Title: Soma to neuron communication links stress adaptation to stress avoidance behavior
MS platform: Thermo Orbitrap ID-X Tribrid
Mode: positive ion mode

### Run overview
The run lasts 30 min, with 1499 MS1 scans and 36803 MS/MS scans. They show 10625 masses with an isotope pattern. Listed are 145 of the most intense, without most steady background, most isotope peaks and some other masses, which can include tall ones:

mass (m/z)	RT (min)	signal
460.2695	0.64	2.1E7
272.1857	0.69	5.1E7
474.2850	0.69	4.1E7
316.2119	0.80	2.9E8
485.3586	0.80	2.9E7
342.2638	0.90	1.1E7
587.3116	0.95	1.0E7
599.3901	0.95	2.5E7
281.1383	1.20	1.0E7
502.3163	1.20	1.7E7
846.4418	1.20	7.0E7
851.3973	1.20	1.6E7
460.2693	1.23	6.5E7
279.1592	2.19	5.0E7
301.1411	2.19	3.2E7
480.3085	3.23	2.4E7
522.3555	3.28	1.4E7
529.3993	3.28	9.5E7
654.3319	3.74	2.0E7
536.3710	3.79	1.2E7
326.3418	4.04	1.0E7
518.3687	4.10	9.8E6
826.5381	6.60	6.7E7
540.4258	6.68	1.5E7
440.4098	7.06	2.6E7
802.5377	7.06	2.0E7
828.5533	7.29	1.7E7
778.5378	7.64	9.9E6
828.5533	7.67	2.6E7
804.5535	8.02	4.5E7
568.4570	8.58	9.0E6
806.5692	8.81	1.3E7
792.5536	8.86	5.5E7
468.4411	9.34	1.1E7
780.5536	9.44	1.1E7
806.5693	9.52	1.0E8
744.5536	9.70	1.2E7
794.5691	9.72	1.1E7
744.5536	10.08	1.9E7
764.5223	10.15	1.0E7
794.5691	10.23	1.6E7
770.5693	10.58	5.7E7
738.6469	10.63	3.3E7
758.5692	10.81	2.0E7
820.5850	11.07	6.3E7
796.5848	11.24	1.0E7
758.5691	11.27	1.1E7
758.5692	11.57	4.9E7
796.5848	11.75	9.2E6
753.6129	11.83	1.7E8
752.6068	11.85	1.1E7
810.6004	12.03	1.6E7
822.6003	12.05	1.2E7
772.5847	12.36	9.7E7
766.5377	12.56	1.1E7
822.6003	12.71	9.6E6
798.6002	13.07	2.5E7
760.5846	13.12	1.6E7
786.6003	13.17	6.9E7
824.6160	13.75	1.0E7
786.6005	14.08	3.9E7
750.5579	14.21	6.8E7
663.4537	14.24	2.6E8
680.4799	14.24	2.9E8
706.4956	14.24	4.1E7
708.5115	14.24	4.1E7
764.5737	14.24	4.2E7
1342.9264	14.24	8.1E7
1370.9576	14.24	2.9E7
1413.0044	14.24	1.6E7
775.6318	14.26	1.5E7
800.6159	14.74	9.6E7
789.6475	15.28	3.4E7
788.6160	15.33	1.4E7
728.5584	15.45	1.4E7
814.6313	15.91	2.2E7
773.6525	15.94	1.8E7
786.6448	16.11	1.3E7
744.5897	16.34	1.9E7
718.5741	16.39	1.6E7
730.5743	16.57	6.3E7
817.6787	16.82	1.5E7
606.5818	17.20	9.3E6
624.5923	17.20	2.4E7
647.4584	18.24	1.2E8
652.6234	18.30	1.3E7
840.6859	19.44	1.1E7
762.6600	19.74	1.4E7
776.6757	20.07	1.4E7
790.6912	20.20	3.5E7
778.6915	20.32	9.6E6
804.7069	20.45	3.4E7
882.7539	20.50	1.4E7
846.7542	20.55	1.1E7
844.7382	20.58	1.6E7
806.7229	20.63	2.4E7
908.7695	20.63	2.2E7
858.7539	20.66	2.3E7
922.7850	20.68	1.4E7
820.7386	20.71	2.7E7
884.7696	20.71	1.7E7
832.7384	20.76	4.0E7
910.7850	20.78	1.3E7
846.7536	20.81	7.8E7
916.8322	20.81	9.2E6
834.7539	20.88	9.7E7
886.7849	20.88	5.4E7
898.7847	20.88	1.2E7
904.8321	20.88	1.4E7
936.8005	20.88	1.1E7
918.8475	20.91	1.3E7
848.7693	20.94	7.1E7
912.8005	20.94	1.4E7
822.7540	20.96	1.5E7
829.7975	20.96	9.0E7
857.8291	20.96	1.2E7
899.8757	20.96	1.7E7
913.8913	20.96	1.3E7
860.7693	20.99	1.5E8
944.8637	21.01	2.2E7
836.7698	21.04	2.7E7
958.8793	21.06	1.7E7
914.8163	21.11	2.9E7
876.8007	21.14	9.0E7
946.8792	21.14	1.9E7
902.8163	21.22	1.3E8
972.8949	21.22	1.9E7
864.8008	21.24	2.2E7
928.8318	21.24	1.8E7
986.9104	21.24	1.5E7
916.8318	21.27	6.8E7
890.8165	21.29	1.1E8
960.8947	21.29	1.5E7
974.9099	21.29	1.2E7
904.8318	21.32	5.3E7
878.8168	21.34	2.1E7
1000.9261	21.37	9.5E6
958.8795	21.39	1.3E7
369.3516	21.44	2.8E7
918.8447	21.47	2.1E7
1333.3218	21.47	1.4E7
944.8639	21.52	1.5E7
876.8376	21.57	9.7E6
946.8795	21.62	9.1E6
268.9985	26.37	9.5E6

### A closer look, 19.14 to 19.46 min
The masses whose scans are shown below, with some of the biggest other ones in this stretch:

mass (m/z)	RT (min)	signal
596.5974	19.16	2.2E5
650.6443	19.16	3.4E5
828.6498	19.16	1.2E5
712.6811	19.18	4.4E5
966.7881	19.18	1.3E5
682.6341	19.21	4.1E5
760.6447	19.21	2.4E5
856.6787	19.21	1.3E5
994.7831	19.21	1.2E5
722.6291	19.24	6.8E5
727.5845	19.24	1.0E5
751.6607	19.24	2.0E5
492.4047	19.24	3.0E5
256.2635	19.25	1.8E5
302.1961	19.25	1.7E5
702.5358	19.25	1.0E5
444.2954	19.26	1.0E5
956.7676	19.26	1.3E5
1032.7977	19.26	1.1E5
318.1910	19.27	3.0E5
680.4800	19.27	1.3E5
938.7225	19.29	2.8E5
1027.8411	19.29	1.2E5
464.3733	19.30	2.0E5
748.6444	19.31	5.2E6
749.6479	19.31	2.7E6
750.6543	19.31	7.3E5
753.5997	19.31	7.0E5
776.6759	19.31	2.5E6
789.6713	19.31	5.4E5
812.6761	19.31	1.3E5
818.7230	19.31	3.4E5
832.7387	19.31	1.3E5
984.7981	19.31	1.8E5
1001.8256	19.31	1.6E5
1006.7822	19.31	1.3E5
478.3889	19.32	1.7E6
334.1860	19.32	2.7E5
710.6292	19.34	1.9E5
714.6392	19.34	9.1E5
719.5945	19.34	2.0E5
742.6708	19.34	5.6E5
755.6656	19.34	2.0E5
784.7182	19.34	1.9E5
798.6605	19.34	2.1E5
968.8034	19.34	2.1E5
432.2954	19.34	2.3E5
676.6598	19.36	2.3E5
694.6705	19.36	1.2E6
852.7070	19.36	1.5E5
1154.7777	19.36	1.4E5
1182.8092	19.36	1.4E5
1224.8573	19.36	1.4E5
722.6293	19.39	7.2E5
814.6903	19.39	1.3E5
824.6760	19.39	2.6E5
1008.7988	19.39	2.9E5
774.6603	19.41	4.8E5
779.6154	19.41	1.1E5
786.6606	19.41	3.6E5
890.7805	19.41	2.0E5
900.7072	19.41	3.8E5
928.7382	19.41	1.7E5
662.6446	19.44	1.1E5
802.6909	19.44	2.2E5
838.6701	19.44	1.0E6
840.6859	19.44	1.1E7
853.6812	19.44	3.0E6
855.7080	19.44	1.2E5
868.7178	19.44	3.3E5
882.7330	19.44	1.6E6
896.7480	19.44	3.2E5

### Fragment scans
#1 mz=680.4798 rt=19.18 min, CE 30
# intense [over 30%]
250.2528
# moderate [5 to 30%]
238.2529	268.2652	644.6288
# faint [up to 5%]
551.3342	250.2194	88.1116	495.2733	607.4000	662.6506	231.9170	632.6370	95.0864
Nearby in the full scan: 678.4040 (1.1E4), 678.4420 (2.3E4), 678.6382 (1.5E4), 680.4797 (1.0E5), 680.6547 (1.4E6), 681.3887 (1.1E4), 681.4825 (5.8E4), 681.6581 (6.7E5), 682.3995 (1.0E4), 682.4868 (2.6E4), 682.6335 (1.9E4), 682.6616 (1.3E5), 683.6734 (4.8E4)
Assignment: The ion is C42H67NO4P+. Another ion of the same compound would help confirm this. Estimated probability 0.96.
Fragment ions: m/z 250.2528 C17H32N+ | m/z 238.2529 C16H32N+

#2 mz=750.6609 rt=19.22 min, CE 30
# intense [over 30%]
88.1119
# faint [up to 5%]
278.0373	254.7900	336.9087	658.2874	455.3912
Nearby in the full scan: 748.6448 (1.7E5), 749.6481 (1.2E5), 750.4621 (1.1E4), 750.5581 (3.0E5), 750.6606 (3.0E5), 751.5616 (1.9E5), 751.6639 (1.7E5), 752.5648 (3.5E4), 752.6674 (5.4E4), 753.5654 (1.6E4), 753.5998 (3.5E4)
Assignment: Ion formula probably C46H88NO6+. Estimated probability 0.52. The spectrum may be mixed.

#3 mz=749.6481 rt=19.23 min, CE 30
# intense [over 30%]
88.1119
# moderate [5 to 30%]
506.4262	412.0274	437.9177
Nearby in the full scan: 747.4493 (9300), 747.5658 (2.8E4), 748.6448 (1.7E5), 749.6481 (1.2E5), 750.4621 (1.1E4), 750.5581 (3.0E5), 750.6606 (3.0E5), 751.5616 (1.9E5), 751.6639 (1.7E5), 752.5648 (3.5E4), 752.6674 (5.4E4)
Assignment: The ion is C46H86NO6+. Estimated probability 0.97. Class: Glycerolipids. The selected precursor is its M+1 isotope peak.

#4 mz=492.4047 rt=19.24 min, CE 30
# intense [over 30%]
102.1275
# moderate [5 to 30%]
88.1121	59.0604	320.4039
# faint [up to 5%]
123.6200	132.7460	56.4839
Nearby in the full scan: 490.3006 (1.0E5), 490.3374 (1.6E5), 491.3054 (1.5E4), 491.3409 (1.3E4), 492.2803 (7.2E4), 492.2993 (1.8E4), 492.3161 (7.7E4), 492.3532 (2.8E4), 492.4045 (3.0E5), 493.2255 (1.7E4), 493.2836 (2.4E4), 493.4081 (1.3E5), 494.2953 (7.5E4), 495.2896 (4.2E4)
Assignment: Ion formula probably C30H54NO4+. Estimated probability 0.65.
Fragment ions: m/z 102.1275 C6H16N+ | m/z 88.1121 C5H14N+

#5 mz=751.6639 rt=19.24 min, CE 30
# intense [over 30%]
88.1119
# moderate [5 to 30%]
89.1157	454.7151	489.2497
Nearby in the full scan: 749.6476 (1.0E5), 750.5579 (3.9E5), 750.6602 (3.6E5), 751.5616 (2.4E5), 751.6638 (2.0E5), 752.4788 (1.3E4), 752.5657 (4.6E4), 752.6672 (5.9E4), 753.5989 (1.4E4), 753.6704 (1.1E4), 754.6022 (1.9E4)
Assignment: Ion formula probably C46H88NO6+. Estimated probability 0.83. Class: Glycerolipids. The selected precursor is its M+1 isotope peak. The spectrum may be mixed.

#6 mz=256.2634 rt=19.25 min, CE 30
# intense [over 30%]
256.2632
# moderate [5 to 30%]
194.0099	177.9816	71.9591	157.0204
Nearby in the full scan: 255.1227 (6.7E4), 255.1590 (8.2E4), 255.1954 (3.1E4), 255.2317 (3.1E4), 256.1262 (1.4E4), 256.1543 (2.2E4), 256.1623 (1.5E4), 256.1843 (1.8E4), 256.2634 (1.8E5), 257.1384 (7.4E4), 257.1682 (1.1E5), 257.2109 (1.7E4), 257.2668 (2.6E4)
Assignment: Ion formula probably C16H34NO+. May be an in-source fragment.

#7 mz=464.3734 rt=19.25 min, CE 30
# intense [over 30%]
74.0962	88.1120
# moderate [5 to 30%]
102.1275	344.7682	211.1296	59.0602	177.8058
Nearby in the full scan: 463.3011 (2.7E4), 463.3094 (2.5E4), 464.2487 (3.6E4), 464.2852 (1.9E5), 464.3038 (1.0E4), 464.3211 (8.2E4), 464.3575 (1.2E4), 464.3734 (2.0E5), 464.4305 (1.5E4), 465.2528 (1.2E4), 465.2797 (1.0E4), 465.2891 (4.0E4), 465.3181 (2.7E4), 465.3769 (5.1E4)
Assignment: Ion formula probably C28H50NO4+. Estimated probability 0.85. The spectrum may be mixed.
Fragment ions: m/z 102.1275 C6H16N+ | m/z 88.1120 C5H14N+ | m/z 74.0962 C4H12N+

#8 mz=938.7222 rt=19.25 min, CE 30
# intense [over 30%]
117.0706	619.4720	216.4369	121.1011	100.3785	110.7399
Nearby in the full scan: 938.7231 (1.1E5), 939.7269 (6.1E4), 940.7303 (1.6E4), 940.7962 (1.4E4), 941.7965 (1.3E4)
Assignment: Ion C61H96NO6+, likely [M+NH4]+ of C61H92O6; structure open. This scan alone may not settle the call. Estimated probability 0.93.
Fragment ions: m/z 619.4720 C41H63O4+ | m/z 121.1011 C9H13+ | m/z 117.0706 C9H9+

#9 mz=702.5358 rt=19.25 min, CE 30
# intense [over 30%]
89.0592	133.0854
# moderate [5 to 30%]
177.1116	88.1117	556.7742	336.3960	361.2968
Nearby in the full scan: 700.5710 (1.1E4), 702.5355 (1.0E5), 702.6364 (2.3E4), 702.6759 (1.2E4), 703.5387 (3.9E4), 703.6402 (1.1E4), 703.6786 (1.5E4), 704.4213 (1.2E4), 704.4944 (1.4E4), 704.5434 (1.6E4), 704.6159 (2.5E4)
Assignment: Ion C35H76NO12+, likely [M+NH4]+ of C35H72O12; structure open. Estimated probability 0.82. Class: Organooxygen compounds.
Fragment ions: m/z 361.2968 C23H39NO2+• | m/z 177.1116 C8H17O4+ | m/z 133.0854 C6H13O3+ | m/z 89.0592 C4H9O2+
Ranked candidates for C35H72O12 [M+NH4]+: 0.46 CCCCCCCCCCCCCOCCOCCOCCOCCOCCOCCOCCOCCOCCOCCOCCO | 0.04 CC(C)CCCCCCCCCCOCCOCCOCCOCCOCCOCCOCCOCCOCCOCCOCCO | 0.50 other

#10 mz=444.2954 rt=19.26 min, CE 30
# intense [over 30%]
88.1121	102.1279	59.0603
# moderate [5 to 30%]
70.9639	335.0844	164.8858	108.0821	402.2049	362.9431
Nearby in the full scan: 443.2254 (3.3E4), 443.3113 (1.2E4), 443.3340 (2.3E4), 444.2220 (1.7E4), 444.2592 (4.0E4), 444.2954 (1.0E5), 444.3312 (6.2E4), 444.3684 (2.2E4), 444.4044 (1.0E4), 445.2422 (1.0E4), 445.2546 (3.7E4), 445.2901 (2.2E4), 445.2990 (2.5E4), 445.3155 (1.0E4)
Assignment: By mass alone: 102.1279 C6H16N+, 88.1121 C5H14N+, 59.0603 C2H7N2+. The spectrum may be mixed.

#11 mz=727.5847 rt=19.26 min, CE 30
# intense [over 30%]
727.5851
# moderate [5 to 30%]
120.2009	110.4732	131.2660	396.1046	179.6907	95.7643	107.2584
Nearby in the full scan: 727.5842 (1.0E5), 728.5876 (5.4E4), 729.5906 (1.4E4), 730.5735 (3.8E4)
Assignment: The ion is C44H80NaO6+. This scan alone may not settle the call.

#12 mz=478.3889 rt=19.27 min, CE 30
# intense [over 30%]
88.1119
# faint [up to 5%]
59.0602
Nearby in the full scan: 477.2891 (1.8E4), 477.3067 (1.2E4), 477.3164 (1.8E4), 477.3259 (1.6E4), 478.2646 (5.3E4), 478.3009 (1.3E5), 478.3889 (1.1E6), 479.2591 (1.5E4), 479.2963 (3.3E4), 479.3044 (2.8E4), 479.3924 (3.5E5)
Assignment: Ion formula probably C29H52NO4+. Estimated probability 0.85. Class: Steroids and steroid derivatives.
Fragment ions: m/z 88.1119 C5H14N+

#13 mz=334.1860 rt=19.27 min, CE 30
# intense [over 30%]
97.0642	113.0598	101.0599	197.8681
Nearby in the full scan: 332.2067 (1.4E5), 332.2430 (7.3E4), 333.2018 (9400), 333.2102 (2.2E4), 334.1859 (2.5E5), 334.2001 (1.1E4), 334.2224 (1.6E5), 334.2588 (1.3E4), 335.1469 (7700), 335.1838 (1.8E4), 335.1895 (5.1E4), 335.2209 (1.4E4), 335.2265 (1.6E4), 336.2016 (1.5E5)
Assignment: The ion is C15H28NO7+. This scan alone may not settle the call. Estimated probability 0.93.
Fragment ions: m/z 113.0598 C6H9O2+ | m/z 101.0599 C5H9O2+ | m/z 97.0642 C6H9O+

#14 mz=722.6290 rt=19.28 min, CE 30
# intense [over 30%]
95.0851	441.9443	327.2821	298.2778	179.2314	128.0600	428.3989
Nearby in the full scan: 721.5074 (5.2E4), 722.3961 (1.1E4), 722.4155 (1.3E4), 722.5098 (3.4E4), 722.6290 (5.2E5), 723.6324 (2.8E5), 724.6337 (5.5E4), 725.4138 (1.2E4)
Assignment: The ion is C44H84NO6+. This scan alone may not settle the call. Much of the strong signal is not assigned to this ion.

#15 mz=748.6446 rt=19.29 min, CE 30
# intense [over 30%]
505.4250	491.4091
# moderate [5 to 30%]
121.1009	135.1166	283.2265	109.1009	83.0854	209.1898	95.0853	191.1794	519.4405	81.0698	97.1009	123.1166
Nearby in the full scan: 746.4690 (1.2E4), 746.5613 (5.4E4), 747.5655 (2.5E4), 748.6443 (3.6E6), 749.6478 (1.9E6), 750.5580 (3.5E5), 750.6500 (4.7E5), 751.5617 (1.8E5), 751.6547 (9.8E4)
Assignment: Lipid: TG 43:3 (C46H82O6, [M+NH4]+).
Fragment ions: m/z 519.4405 C33H59O4+ | m/z 505.4250 C32H57O4+ | m/z 491.4091 C31H55O4+ | m/z 283.2265 C17H31O3+ | m/z 209.1898 C14H25O+ | m/z 191.1794 C14H23+ | m/z 135.1166 C10H15+ | m/z 123.1166 C9H15+ | m/z 121.1009 C9H13+ | m/z 109.1009 C8H13+ | m/z 97.1009 C7H13+ | m/z 95.0853 C7H11+ | m/z 83.0854 C6H11+ | m/z 81.0698 C6H9+

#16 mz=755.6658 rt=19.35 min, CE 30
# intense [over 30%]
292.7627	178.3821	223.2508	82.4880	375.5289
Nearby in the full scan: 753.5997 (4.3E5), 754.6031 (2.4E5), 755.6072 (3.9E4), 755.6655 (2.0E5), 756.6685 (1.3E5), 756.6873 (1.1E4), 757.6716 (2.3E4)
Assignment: Ion formula probably C48H87N2O4+. Another ion of the same compound would help confirm this. Much of the strong signal is not assigned to this ion.

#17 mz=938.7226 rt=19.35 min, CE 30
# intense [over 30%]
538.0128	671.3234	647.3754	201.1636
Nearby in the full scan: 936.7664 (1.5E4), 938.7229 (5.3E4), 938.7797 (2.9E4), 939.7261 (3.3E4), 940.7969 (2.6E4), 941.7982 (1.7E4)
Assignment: The ion is C61H96NO6+. This scan alone may not settle the call. Much of the strong signal is not assigned to this ion.

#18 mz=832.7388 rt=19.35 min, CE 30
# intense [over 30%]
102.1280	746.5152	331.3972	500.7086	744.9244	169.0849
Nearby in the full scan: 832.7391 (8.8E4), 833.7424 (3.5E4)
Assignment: Ion formula probably C52H98NO6+.

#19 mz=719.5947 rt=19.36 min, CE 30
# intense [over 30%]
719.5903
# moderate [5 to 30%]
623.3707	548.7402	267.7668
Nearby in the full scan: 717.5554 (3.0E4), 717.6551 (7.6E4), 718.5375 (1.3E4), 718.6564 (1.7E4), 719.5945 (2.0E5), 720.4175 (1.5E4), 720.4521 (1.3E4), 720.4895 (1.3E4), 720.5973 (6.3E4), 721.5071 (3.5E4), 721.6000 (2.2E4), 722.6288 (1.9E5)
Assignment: Ion formula probably C46H80NaO4+. Another ion of the same compound would help confirm this.

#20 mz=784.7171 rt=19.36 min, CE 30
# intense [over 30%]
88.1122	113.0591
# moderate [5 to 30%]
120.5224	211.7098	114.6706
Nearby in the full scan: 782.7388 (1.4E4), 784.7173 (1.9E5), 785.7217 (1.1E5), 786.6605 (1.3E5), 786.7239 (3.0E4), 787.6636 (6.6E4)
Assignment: Ion formula probably C51H94NO4+. This scan alone may not settle the call. Estimated probability 0.73.
Fragment ions: m/z 113.0591 C6H9O2+

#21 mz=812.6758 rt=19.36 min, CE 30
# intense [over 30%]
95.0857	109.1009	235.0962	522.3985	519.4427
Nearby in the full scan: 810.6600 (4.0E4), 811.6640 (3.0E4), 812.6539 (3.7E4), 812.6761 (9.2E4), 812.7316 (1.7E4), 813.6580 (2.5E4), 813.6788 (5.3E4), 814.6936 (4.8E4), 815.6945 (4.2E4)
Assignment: The ion is C51H90NO6+. Estimated probability 0.96. Class: Glycerolipids. This scan alone may not settle the call.
Fragment ions: m/z 519.4427 C36H57NO+• | m/z 235.0962 C13H15O4+ | m/z 109.1009 C8H13+ | m/z 95.0857 C7H11+

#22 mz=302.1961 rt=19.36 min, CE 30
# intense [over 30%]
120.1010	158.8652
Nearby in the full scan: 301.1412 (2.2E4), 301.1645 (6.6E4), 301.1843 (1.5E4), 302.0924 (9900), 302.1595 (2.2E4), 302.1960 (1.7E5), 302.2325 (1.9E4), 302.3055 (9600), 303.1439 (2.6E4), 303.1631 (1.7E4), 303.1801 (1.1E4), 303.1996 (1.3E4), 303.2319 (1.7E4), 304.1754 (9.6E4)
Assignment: Ion formula probably C15H28NO5+. This scan alone may not settle the call. Estimated probability 0.86.
Fragment ions: m/z 120.1010 C5H14NO2+ loss of C10H14O3

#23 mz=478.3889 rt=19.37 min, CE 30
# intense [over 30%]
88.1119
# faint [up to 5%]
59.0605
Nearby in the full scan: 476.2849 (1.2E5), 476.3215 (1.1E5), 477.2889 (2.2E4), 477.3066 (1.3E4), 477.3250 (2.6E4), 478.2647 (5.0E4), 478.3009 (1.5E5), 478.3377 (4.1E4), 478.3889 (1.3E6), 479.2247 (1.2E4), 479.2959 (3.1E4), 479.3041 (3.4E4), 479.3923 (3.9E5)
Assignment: Ion formula probably C29H52NO4+. Estimated probability 0.76.
Fragment ions: m/z 88.1119 C5H14N+

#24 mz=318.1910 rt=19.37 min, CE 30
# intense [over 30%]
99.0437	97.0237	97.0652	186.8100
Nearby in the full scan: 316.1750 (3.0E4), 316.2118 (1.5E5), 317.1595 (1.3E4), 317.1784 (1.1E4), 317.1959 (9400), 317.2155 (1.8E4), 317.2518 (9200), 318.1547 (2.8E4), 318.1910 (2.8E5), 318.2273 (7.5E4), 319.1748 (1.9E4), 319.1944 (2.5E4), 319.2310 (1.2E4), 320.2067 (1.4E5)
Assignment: Ion formula probably C15H28NO6+. Estimated probability 0.54.
Fragment ions: m/z 99.0437 C5H7O2+ | m/z 97.0652 C6H9O+

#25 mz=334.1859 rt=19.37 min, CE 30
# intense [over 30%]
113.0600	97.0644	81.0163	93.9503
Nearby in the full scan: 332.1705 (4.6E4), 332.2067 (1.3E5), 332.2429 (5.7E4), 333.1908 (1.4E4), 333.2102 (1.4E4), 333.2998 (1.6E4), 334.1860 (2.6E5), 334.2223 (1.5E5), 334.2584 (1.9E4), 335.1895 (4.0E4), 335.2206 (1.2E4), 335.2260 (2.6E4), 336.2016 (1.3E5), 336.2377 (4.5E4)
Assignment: Ion formula probably C15H28NO7+. This scan alone may not settle the call. Estimated probability 0.87.
Fragment ions: m/z 113.0600 C6H9O2+ | m/z 97.0644 C6H9O+

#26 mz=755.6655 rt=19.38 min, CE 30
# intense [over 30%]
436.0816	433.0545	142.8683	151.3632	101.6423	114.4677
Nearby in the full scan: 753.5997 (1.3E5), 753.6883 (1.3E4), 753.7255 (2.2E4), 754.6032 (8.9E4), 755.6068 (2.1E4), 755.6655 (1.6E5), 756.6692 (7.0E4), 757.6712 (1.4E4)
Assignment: Ion formula probably C48H87N2O4+. Another ion of the same compound would help confirm this. Much of the strong signal is not assigned to this ion.

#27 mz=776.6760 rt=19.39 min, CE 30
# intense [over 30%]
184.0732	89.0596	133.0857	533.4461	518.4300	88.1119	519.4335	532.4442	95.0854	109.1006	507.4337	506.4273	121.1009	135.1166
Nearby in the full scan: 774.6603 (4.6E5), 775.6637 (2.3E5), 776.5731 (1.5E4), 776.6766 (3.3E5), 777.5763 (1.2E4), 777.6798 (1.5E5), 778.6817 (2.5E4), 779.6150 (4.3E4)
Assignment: By mass alone: 135.1166 C10H15+, 133.0857 C6H13O3+, 121.1009 C9H13+, 109.1006 C8H13+, 95.0854 C7H11+, 89.0596 C4H9O2+, 88.1119 C5H14N+.

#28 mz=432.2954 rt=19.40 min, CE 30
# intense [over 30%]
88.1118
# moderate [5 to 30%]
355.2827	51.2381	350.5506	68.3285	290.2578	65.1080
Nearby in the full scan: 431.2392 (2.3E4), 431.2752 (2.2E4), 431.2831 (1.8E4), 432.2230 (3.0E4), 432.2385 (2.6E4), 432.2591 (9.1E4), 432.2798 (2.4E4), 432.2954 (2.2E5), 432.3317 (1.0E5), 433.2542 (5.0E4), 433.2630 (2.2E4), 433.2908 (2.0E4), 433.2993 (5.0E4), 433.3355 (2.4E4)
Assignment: Ion formula probably C22H42NO7+. This scan alone may not settle the call. Estimated probability 0.71. The spectrum may be mixed.
Fragment ions: m/z 355.2827 C21H39O4+ loss of CH3NO3 | m/z 88.1118 C5H14N+

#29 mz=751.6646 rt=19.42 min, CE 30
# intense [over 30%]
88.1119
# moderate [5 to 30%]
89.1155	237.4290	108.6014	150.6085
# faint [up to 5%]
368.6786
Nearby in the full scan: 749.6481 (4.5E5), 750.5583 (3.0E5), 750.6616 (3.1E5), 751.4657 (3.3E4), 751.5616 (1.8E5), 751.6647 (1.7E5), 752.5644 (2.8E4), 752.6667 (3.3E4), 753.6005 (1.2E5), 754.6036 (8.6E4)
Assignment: Ion formula probably C46H88NO6+. The selected precursor is its M+1 isotope peak. Estimated probability 0.81. The spectrum may be mixed.

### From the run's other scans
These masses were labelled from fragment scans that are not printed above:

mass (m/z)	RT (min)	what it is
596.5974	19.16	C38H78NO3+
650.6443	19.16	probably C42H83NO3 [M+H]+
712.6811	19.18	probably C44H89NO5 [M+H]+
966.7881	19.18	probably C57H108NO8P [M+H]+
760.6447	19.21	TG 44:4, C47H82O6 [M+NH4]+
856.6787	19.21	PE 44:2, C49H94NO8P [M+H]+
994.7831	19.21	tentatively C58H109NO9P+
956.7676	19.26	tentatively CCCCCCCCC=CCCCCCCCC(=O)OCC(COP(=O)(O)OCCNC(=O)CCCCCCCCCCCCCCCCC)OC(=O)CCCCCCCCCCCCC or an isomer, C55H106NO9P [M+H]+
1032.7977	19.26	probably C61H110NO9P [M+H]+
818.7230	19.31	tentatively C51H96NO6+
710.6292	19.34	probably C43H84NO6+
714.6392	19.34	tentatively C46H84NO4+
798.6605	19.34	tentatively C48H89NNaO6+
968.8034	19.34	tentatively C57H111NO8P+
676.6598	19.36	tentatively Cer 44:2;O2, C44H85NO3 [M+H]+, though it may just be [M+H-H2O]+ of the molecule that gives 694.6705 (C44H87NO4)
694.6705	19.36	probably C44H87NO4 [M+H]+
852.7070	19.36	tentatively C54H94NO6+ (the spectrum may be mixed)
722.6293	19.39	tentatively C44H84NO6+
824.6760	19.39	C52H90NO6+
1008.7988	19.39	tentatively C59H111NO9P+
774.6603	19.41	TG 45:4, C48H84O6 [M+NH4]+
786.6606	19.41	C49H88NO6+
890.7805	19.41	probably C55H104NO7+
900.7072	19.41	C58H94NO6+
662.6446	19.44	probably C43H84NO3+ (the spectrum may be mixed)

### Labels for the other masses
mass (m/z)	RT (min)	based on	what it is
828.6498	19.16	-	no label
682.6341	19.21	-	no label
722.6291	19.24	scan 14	probably C44H84NO6+ (the spectrum may be mixed)
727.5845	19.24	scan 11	probably C44H80NaO6+
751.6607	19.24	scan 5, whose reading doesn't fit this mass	no label
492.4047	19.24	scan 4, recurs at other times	tentatively C30H54NO4+ (perhaps background, or a peak's tail)
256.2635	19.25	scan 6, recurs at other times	tentatively C16H34NO+ (perhaps background, or a peak's tail)
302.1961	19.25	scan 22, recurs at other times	tentatively C15H28NO5+ (perhaps background, or a peak's tail)
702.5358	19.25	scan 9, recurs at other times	probably C35H72O12 [M+NH4]+ (perhaps background, or a peak's tail)
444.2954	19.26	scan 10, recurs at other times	no label (perhaps background, or a peak's tail)
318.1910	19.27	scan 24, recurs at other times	tentatively C15H28NO6+ (perhaps background, or a peak's tail)
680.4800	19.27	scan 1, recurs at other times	probably C42H67NO4P+ (perhaps background, or a peak's tail)
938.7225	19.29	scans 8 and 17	probably C61H92O6 [M+NH4]+
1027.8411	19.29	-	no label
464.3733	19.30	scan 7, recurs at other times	tentatively C28H50NO4+ (the spectrum may be mixed) (perhaps background, or a peak's tail)
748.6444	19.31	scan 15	TG 43:3, C46H82O6 [M+NH4]+
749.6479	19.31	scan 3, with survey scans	probably an isotope peak of 748.6444
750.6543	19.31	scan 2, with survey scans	probably an isotope peak of 748.6444, and not the ion that its scan alone suggests
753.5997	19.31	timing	probably [M+Na]+ of the molecule that gives 748.6444 (TG 43:3)
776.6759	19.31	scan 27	no label
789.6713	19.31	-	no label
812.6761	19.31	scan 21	probably C51H90NO6+
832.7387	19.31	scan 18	tentatively C52H98NO6+
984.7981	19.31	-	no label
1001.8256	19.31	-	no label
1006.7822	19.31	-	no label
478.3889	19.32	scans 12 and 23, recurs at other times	tentatively C29H52NO4+ (perhaps background, or a peak's tail)
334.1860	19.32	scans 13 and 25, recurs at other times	probably C15H28NO7+ (perhaps background, or a peak's tail)
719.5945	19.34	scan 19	tentatively C46H80NaO4+
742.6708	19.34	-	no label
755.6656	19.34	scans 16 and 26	tentatively C48H87N2O4+ (the spectrum may be mixed)
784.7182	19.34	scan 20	tentatively C51H94NO4+
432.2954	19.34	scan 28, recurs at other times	tentatively C22H42NO7+ (the spectrum may be mixed) (perhaps background, or a peak's tail)
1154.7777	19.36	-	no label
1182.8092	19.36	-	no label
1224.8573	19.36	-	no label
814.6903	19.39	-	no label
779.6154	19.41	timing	probably [M+Na]+ of the molecule that gives 774.6603 (TG 45:4)
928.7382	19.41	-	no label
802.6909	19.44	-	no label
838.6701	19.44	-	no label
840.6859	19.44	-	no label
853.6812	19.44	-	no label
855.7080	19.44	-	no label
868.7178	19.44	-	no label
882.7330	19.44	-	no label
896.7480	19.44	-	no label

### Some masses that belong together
- At 19.31 min, 2 masses probably come from one molecule, TG 43:3 (C46H82O6): 748.6444 [M+NH4]+ and 753.5997 [M+Na]+.
- At 19.41 min, 2 masses probably come from one molecule, TG 45:4 (C48H84O6): 774.6603 [M+NH4]+ and 779.6154 [M+Na]+.